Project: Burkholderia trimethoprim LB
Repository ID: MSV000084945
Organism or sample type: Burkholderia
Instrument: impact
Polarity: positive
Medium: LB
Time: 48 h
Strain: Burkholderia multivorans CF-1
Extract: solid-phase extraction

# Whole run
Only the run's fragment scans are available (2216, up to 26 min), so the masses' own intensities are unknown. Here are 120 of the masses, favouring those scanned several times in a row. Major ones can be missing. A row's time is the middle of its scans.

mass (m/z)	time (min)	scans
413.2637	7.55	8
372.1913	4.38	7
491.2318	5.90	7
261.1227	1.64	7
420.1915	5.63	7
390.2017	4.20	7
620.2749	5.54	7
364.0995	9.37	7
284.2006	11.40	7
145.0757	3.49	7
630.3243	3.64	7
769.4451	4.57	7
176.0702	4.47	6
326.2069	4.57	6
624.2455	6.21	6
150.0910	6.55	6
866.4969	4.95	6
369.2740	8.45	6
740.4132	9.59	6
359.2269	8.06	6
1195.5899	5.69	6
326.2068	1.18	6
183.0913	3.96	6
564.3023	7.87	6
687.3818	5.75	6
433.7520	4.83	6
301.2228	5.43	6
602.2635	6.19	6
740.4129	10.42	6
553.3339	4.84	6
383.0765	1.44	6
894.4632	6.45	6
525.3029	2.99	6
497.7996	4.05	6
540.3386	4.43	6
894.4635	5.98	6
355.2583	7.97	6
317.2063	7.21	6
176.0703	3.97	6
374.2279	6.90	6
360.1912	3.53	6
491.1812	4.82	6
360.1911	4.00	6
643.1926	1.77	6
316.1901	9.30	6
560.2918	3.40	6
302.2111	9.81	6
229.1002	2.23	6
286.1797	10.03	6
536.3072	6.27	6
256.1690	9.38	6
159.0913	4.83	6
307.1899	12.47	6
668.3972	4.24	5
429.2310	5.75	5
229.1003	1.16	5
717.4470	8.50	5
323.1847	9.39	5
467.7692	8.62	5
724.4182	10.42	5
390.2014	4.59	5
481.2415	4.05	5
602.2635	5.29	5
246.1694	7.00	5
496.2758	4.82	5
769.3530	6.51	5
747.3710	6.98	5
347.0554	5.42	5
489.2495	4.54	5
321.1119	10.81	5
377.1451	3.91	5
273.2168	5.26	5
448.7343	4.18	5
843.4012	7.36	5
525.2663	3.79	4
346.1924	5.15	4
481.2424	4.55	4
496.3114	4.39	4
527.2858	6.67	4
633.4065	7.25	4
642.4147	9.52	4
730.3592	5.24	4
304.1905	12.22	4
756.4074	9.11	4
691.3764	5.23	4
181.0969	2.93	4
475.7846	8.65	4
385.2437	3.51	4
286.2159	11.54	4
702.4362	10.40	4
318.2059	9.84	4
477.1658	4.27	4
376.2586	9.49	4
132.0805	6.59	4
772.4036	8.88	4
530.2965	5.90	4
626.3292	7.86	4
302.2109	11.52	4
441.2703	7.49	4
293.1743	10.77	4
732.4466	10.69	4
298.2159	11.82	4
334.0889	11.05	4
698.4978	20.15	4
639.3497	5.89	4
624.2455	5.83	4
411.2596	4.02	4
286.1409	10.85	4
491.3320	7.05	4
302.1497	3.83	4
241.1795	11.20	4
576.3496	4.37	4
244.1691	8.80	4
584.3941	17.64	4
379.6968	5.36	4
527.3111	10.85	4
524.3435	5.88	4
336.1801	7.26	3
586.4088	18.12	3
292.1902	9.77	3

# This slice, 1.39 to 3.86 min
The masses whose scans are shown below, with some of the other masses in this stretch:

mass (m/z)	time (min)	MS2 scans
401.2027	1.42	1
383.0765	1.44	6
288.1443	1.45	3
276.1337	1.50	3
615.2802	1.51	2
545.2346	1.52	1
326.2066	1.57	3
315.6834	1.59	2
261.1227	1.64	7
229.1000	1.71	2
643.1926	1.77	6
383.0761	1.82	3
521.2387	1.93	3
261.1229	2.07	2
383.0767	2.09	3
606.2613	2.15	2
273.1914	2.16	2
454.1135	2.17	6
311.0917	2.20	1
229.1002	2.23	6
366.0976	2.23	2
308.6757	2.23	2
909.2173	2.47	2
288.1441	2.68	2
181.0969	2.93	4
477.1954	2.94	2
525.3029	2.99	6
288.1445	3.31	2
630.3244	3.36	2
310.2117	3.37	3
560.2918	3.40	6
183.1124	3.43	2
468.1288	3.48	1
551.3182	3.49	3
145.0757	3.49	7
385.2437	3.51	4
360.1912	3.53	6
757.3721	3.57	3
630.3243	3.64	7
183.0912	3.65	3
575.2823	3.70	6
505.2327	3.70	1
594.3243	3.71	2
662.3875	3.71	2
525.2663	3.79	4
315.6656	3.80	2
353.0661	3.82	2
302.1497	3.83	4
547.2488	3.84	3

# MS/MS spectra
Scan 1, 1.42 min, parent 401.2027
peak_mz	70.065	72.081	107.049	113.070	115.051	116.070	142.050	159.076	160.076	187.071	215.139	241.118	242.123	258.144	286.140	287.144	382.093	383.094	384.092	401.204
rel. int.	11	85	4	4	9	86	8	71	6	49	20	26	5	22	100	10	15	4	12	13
C17H29N4O7+; most likely C17H28N4O7 as [M+H]+. No structure assigned. Estimated probability 0.98.
Fragment ions:
  70.065 C4H8N+
  72.081 C4H10N+
  116.070 C5H10NO2+
  142.050 C6H8NO3+
  159.076 C6H11N2O3+
  160.076 C10H10NO+
  187.071 C7H11N2O4+
  215.139 C10H19N2O3+
  241.118 C11H17N2O4+
  258.144 C11H20N3O4+
  286.140 C12H20N3O5+
  401.204 C17H29N4O7+ (precursor)

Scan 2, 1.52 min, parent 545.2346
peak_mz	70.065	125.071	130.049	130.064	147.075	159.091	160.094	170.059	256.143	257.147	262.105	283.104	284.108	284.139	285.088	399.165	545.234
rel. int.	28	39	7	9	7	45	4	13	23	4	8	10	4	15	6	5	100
C25H33N6O8+; most likely C25H32N6O8 as [M+H]+. No structure assigned. Estimated probability 0.97. Class: Polypeptides.
Fragment ions:
  70.065 C4H8N+
  125.071 C6H9N2O+
  130.049 C5H8NO3+
  130.064 C9H8N+
  159.091 C10H11N2+
  170.059 C11H8NO+
  256.143 C15H18N3O+
  283.104 C11H15N4O5+
  284.139 C16H18N3O2+
  285.088 C16H9N6+
  399.165 C20H23N4O5+
  545.234 C25H33N6O8+ (precursor)
Ranked candidates for C25H32N6O8 [M+H]+:
  0.22 NC(=O)CCC(NC(=O)C(CC(=O)O)NC(=O)C(Cc1c[nH]c2ccccc12)NC(=O)C1CCCN1)C(=O)O (in silico)
  0.78 something else

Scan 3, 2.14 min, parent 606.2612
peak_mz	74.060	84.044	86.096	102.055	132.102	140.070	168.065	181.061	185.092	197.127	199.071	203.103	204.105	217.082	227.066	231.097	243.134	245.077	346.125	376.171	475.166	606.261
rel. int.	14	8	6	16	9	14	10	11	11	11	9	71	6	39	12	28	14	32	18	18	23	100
C24H40N5O13+; most likely C24H39N5O13 as [M+H]+. No structure assigned. Estimated probability 0.95. Class: Carboxylic acids and derivatives.
Fragment ions:
  74.060 C3H8NO+
  84.044 C4H6NO+
  86.096 C5H12N+
  102.055 C4H8NO2+
  132.102 C6H14NO2+
  140.070 C7H10NO2+
  168.065 C8H10NO3+
  181.061 C8H9N2O3+
  185.092 C8H13N2O3+
  197.127 C8H15N5O+•
  199.071 C8H11N2O4+
  203.103 C8H15N2O4+
  217.082 C8H13N2O5+
  227.066 C9H11N2O5+
  231.097 C9H15N2O5+
  243.134 C11H19N2O4+
  245.077 C9H13N2O6+
  346.125 C13H20N3O8+
  376.171 C15H26N3O8+
  475.166 C18H27N4O11+
  606.261 C24H40N5O13+ (precursor)

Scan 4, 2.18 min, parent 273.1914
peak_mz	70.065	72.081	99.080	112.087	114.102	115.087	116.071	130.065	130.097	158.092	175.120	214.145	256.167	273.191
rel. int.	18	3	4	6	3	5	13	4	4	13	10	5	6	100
C12H25N4O3+; most likely C12H24N4O3 as [M+H]+. No structure assigned. Estimated probability 0.99. Class: Carboxylic acids and derivatives.
Fragment ions:
  70.065 C4H8N+
  72.081 C4H10N+
  99.080 C6H11O+
  112.087 C5H10N3+
  114.102 C5H12N3+
  115.087 C5H11N2O+
  116.071 C5H10NO2+
  130.065 C9H8N+
  130.097 C5H12N3O+
  158.092 C6H12N3O2+
  273.191 C12H25N4O3+ (precursor)

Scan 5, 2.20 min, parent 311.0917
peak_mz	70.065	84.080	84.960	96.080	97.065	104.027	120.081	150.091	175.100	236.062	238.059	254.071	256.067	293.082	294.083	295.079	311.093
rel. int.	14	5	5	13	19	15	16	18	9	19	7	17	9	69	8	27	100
Neutral losses: H2O to 293.082. Fragments with one fitting formula: 150.091 C9H12NO+, 120.081 C8H10N+, 97.065 C6H9O+, 96.080 C6H10N+, 84.080 C5H10N+, 70.065 C4H8N+. Possible markers: 120.081 (phenylalanine immonium), 70.065 (proline immonium).

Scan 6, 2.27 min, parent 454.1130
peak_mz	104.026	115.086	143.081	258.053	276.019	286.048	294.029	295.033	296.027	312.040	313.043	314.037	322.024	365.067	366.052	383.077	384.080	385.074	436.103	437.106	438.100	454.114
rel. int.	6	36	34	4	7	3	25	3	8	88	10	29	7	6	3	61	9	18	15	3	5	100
C17H26Cl2N3O7+; most likely C17H25Cl2N3O7 as [M+H]+. No structure assigned. Estimated probability 0.99.
Fragment ions:
  104.026 C4H7ClN+
  115.086 C5H11N2O+
  143.081 C6H11N2O2+
  258.053 C11H13ClNO4+
  276.019 C11H12Cl2NO3+
  294.029 C11H14Cl2NO4+
  296.027 C8H11ClN3O7+
  312.040 C11H16Cl2NO5+
  322.024 C12H14Cl2NO5+
  365.067 C14H19Cl2N2O5+
  383.077 C14H21Cl2N2O6+
  436.103 C17H24Cl2N3O6+
  454.114 C17H26Cl2N3O7+ (precursor)
Ranked candidates for C17H25Cl2N3O7 [M+H]+:
  0.09 CC(N)C(=O)NC(C)C(=O)NC1C2C(=C(O)OC1(C)C(Cl)Cl)C(=O)CC(O)C2O (in silico)
  0.08 CC(N)C(=O)CC(NC1C2C(C(=O)CC(O)C2O)C(=O)OC1(C)C(Cl)Cl)C(N)=O
  0.83 something else

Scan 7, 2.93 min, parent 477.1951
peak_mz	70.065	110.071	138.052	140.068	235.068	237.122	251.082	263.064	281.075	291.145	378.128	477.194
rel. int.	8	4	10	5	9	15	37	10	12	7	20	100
C20H30N4NaO8+; most likely C20H30N4O8 as [M+Na]+. No structure assigned. Estimated probability 0.97. Class: Polypeptides.
Fragment ions:
  70.065 C4H8N+
  110.071 C5H8N3+
  138.052 C5H9NNaO2+
  140.068 C5H11NNaO2+
  263.064 C10H12N2NaO5+
  291.145 C14H19N4O3+
  378.128 C15H21N3NaO7+
  477.194 C20H30N4NaO8+ (precursor)
Ranked candidates for C20H30N4O8 [M+Na]+:
  0.20 CC(C)C(NC(=O)C1CCCN1C(=O)C(CCC(=O)O)NC(=O)C1CCC(=O)N1)C(=O)O (in silico)
  0.80 something else

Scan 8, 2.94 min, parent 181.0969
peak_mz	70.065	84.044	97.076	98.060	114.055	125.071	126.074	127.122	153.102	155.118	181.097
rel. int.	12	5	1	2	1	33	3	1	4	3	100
The ion is C9H13N2O2+. Estimated probability 1.00.
Fragment ions:
  70.065 C4H8N+
  84.044 C4H6NO+
  98.060 C5H8NO+
  125.071 C6H9N2O+
  153.102 C8H13N2O+
  181.097 C9H13N2O2+ (precursor)

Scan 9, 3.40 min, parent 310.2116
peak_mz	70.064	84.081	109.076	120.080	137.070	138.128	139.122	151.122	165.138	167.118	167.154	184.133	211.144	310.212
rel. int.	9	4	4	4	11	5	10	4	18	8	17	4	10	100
The ion is C16H28N3O3+. Estimated probability 0.94.
Fragment ions:
  70.064 C4H8N+
  84.081 C5H10N+
  109.076 C6H9N2+
  120.080 C8H10N+
  137.070 C7H9N2O+
  138.128 C9H16N+
  139.122 C8H15N2+
  165.138 C10H17N2+
  167.118 C9H15N2O+
  167.154 C10H19N2+
  184.133 C10H18NO2+
  211.144 C11H19N2O2+
  310.212 C16H28N3O3+ (precursor)

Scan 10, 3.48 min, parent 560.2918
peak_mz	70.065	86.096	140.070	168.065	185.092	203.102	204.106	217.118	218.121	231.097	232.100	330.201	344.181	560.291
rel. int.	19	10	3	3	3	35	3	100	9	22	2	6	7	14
C24H42N5O10+; most likely C24H41N5O10 as [M+H]+. No structure assigned. Estimated probability 0.98. Class: Polypeptides.
Fragment ions:
  70.065 C4H8N+
  86.096 C5H12N+
  203.102 C8H15N2O4+
  217.118 C9H17N2O4+
  231.097 C9H15N2O5+
  330.201 C15H28N3O5+
  344.181 C15H26N3O6+
  560.291 C24H42N5O10+ (precursor)
Ranked candidates for C24H41N5O10 [M+H]+:
  0.12 CCC(C)C(NC(=O)C(CCC(=O)O)NC(=O)C(N)C(C)O)C(=O)N1CCCC1C(=O)NC(C(=O)O)C(C)O (in silico)
  0.07 CC(C)CC(NC(=O)C(CCC(=O)O)NC(=O)C(N)C(C)O)C(=O)N1CCCC1C(=O)NC(C(=O)O)C(C)O (in silico)
  0.81 something else

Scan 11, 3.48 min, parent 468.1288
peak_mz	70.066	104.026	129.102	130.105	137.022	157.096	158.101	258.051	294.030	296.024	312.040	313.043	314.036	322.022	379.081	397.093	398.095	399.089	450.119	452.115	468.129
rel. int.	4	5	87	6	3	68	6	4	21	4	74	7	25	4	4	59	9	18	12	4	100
C18H28Cl2N3O7+; most likely C18H27Cl2N3O7 as [M+H]+. No structure assigned. Estimated probability 0.88.
Fragment ions:
  70.066 C4H8N+
  104.026 C4H7ClN+
  129.102 C6H13N2O+
  157.096 C7H13N2O2+
  294.030 C11H14Cl2NO4+
  312.040 C11H16Cl2NO5+
  379.081 C15H21Cl2N2O5+
  397.093 C15H23Cl2N2O6+
  450.119 C18H26Cl2N3O6+
  468.129 C18H28Cl2N3O7+ (precursor)

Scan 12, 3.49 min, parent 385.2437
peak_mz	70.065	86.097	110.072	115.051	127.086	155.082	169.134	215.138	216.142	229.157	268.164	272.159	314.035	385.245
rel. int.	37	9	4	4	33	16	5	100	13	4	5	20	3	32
C18H33N4O5+; most likely C18H32N4O5 as [M+H]+. No structure assigned. Estimated probability 1.00. Class: Polypeptides.
Fragment ions:
  70.065 C4H8N+
  86.097 C5H12N+
  115.051 C4H7N2O2+
  127.086 C6H11N2O+
  155.082 C7H11N2O2+
  169.134 C9H17N2O+
  215.138 C10H19N2O3+
  272.159 C12H22N3O4+
  385.245 C18H33N4O5+ (precursor)
Ranked candidates for C18H32N4O5 [M+H]+:
  0.11 CC(C)CC(N)C(=O)NCC(=O)N1CCCC1C(=O)NC(C(=O)O)C(C)C (in silico)
  0.09 CCC(C)C(N)C(=O)NCC(=O)N1CCCC1C(=O)NC(C(=O)O)C(C)C (in silico)
  0.80 something else

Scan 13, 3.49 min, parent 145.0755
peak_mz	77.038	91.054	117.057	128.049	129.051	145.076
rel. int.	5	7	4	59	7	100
Tentatively 4-Aminoquinoline, Nc1ccnc2ccccc12 (C9H8N2, [M+H]+). Estimated probability 0.59. Class: Quinolines and derivatives.
Fragment ions:
  77.038 C6H5+
  91.054 C7H7+
  128.049 C9H6N+
  145.076 C9H9N2+ (precursor)
Ranked candidates for C9H8N2 [M+H]+:
  0.59 4-Aminoquinoline, Nc1ccnc2ccccc12
  0.15 2-aminoquinoline, Nc1ccc2ccccc2n1
  0.26 something else

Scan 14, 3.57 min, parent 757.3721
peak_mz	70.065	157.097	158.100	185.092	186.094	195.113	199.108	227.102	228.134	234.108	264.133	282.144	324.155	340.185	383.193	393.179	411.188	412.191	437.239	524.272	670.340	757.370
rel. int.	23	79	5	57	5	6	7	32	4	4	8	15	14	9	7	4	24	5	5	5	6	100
C32H53N8O13+; most likely C32H52N8O13 as [M+H]+. No structure assigned. Estimated probability 0.77.
Fragment ions:
  70.065 C4H8N+
  157.097 C7H13N2O2+
  185.092 C8H13N2O3+
  195.113 C10H15N2O2+
  199.108 C9H15N2O3+
  227.102 C10H15N2O4+
  228.134 C10H18N3O3+
  234.108 C8H16N3O5+
  264.133 C13H18N3O3+
  282.144 C13H20N3O4+
  324.155 C15H22N3O5+
  524.272 C24H38N5O8+
  670.340 C29H48N7O11+
  757.370 C32H53N8O13+ (precursor)

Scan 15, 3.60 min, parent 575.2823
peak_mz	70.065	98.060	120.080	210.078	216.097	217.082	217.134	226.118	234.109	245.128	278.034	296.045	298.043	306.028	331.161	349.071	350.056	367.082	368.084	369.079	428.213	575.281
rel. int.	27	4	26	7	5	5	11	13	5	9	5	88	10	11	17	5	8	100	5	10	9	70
The ion is C27H39N6O8+. Estimated probability 0.99. Class: Polypeptides.
Fragment ions:
  70.065 C4H8N+
  98.060 C5H8NO+
  120.080 C8H10N+
  216.097 C8H14N3O4+
  217.082 C8H13N2O5+
  217.134 C13H17N2O+
  226.118 C10H16N3O3+
  234.109 C8H16N3O5+
  245.128 C14H17N2O2+
  331.161 C13H23N4O6+
  369.079 C12H13N6O8+
  428.213 C18H30N5O7+
  575.281 C27H39N6O8+ (precursor)

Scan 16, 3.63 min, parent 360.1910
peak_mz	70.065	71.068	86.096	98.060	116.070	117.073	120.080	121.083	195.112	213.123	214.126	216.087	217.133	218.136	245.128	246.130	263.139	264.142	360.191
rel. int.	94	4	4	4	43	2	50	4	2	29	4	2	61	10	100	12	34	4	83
Likely Phe-Pro-Pro, NC(Cc1ccccc1)C(=O)N1CCCC1C(=O)N1CCCC1C(=O)O or a close isomer (C19H25N3O4, [M+H]+). Estimated probability 0.75. Class: Polypeptides.
Fragment ions:
  70.065 C4H8N+
  98.060 C5H8NO+
  116.070 C5H10NO2+
  120.080 C8H10N+
  213.123 C10H17N2O3+
  217.133 C13H17N2O+
  245.128 C14H17N2O2+
  263.139 C14H19N2O3+
  360.191 C19H26N3O4+ (precursor)

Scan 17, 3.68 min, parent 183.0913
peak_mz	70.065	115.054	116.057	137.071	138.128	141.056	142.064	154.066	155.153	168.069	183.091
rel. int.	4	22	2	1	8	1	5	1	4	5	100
[M+H]+ of C12H10N2, probably Harman, Cc1nccc2c1[nH]c1ccccc12. Estimated probability 0.86. Class: Harmala alkaloids. A better scan would help confirm this.
Fragment ions:
  115.054 C9H7+
  142.064 C10H8N+
  154.066 C11H8N+
  183.091 C12H11N2+ (precursor)
Ranked candidates for C12H10N2 [M+H]+:
  0.86 Harman, Cc1nccc2c1[nH]c1ccccc12
  0.14 something else

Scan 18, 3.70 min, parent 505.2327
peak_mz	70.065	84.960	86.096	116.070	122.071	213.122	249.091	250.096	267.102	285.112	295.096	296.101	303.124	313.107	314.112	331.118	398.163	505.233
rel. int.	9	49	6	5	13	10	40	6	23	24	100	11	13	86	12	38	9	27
Fragments with one fitting formula: 122.071 C6H8N3+, 86.096 C5H12N+, 70.065 C4H8N+.

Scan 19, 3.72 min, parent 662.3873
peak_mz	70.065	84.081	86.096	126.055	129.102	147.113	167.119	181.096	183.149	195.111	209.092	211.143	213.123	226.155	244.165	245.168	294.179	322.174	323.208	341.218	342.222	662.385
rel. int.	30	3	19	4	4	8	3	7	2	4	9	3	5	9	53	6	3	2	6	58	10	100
The ion is C32H52N7O8+. Estimated probability 0.91. Class: Polypeptides.
Fragment ions:
  70.065 C4H8N+
  84.081 C5H10N+
  86.096 C5H12N+
  126.055 C6H8NO2+
  129.102 C6H13N2O+
  147.113 C6H15N2O2+
  181.096 C9H13N2O2+
  209.092 C10H13N2O3+
  213.123 C10H17N2O3+
  226.155 C11H20N3O2+
  244.165 C11H22N3O3+
  323.208 C16H27N4O3+
  341.218 C16H29N4O4+
  662.385 C32H52N7O8+ (precursor)

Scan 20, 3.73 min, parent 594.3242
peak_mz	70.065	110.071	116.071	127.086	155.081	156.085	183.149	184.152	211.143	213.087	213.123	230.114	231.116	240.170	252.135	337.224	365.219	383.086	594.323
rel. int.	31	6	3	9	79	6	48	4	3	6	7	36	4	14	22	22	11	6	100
[M+H]+ of C27H43N7O8; a weak lead is CCC(C)C(NC(=O)C1CCCN1C(=O)CNC(=O)C1CCCN1)C(=O)N1CCCC1C(=O)NC(CC(N)=O)C(=O)O or something close to it. Estimated probability 0.60.
Fragment ions:
  70.065 C4H8N+
  110.071 C5H8N3+
  116.071 C5H10NO2+
  127.086 C6H11N2O+
  155.081 C7H11N2O2+
  183.149 C10H19N2O+
  213.087 C9H13N2O4+
  213.123 C10H17N2O3+
  240.170 C12H22N3O2+
  252.135 C12H18N3O3+
  337.224 C17H29N4O3+
  365.219 C18H29N4O4+
  594.323 C27H44N7O8+ (precursor)

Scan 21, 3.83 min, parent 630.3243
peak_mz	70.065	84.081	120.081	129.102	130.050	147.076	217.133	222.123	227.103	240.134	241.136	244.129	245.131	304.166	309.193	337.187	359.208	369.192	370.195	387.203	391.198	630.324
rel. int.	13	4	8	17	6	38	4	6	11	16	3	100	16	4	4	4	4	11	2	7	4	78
C30H44N7O8+; most likely C30H43N7O8 as [M+H]+. No structure assigned. Estimated probability 0.98. Class: Polypeptides.
Fragment ions:
  70.065 C4H8N+
  120.081 C8H10N+
  129.102 C6H13N2O+
  130.050 C5H8NO3+
  147.076 C5H11N2O3+
  222.123 C11H16N3O2+
  227.103 C10H15N2O4+
  240.134 C11H18N3O3+
  244.129 C10H18N3O4+
  304.166 C16H22N3O3+
  337.187 C16H25N4O4+
  369.192 C20H25N4O3+
  387.203 C20H27N4O4+
  630.324 C30H44N7O8+ (precursor)
Ranked candidates for C30H43N7O8 [M+H]+:
  0.23 NCCCCC(NC(=O)C1CCC(=O)N1)C(=O)NC(Cc1ccccc1)C(=O)N1CCCC1C(=O)NC(CCC(N)=O)C(=O)O (in silico)
  0.77 something else

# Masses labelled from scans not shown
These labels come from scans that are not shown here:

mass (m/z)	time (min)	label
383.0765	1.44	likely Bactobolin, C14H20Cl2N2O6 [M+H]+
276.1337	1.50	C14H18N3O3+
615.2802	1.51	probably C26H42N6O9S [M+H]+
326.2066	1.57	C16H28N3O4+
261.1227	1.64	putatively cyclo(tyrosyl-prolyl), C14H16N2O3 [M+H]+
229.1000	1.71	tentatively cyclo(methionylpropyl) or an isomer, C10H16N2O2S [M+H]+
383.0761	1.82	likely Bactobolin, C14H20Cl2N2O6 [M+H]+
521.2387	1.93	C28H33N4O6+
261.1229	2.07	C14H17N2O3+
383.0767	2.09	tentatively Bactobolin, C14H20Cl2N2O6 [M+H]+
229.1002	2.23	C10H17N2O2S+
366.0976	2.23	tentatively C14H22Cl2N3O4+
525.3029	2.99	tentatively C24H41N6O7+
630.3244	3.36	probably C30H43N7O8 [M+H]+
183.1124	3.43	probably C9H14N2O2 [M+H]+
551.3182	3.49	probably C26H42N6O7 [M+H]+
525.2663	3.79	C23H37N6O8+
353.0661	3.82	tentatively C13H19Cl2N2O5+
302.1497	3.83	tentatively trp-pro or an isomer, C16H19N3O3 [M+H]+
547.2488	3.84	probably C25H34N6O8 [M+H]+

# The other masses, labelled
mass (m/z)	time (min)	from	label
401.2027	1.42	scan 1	probably C17H28N4O7 [M+H]+
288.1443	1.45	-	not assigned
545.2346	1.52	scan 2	probably C25H32N6O8 [M+H]+
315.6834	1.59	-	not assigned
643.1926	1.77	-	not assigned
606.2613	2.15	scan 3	probably C24H39N5O13 [M+H]+
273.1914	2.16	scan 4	probably C12H24N4O3 [M+H]+
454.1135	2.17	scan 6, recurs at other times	probably C17H25Cl2N3O7 [M+H]+ (perhaps background, or a peak's tail)
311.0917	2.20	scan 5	not assigned
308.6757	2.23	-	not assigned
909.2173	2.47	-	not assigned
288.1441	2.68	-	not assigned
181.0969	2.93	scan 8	C9H13N2O2+
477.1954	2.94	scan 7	probably C20H30N4O8 [M+Na]+
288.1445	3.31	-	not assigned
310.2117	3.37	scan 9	C16H28N3O3+
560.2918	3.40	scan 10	probably C24H41N5O10 [M+H]+
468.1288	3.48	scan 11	probably C18H27Cl2N3O7 [M+H]+
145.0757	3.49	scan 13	tentatively 4-Aminoquinoline, C9H8N2 [M+H]+
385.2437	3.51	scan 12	probably C18H32N4O5 [M+H]+
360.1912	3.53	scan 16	likely Phe-Pro-Pro or an isomer, C19H25N3O4 [M+H]+
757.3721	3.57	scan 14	probably C32H52N8O13 [M+H]+
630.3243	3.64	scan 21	probably C30H43N7O8 [M+H]+
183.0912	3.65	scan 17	likely Harman, C12H10N2 [M+H]+
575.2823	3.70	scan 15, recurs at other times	C27H39N6O8+ (perhaps background, or a peak's tail)
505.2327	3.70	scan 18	not assigned
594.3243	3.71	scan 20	tentatively CCC(C)C(NC(=O)C1CCCN1C(=O)CNC(=O)C1CCCN1)C(=O)N1CCCC1C(=O)NC(CC(N)=O)C(=O)O or an isomer, C27H43N7O8 [M+H]+
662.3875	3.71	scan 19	C32H52N7O8+
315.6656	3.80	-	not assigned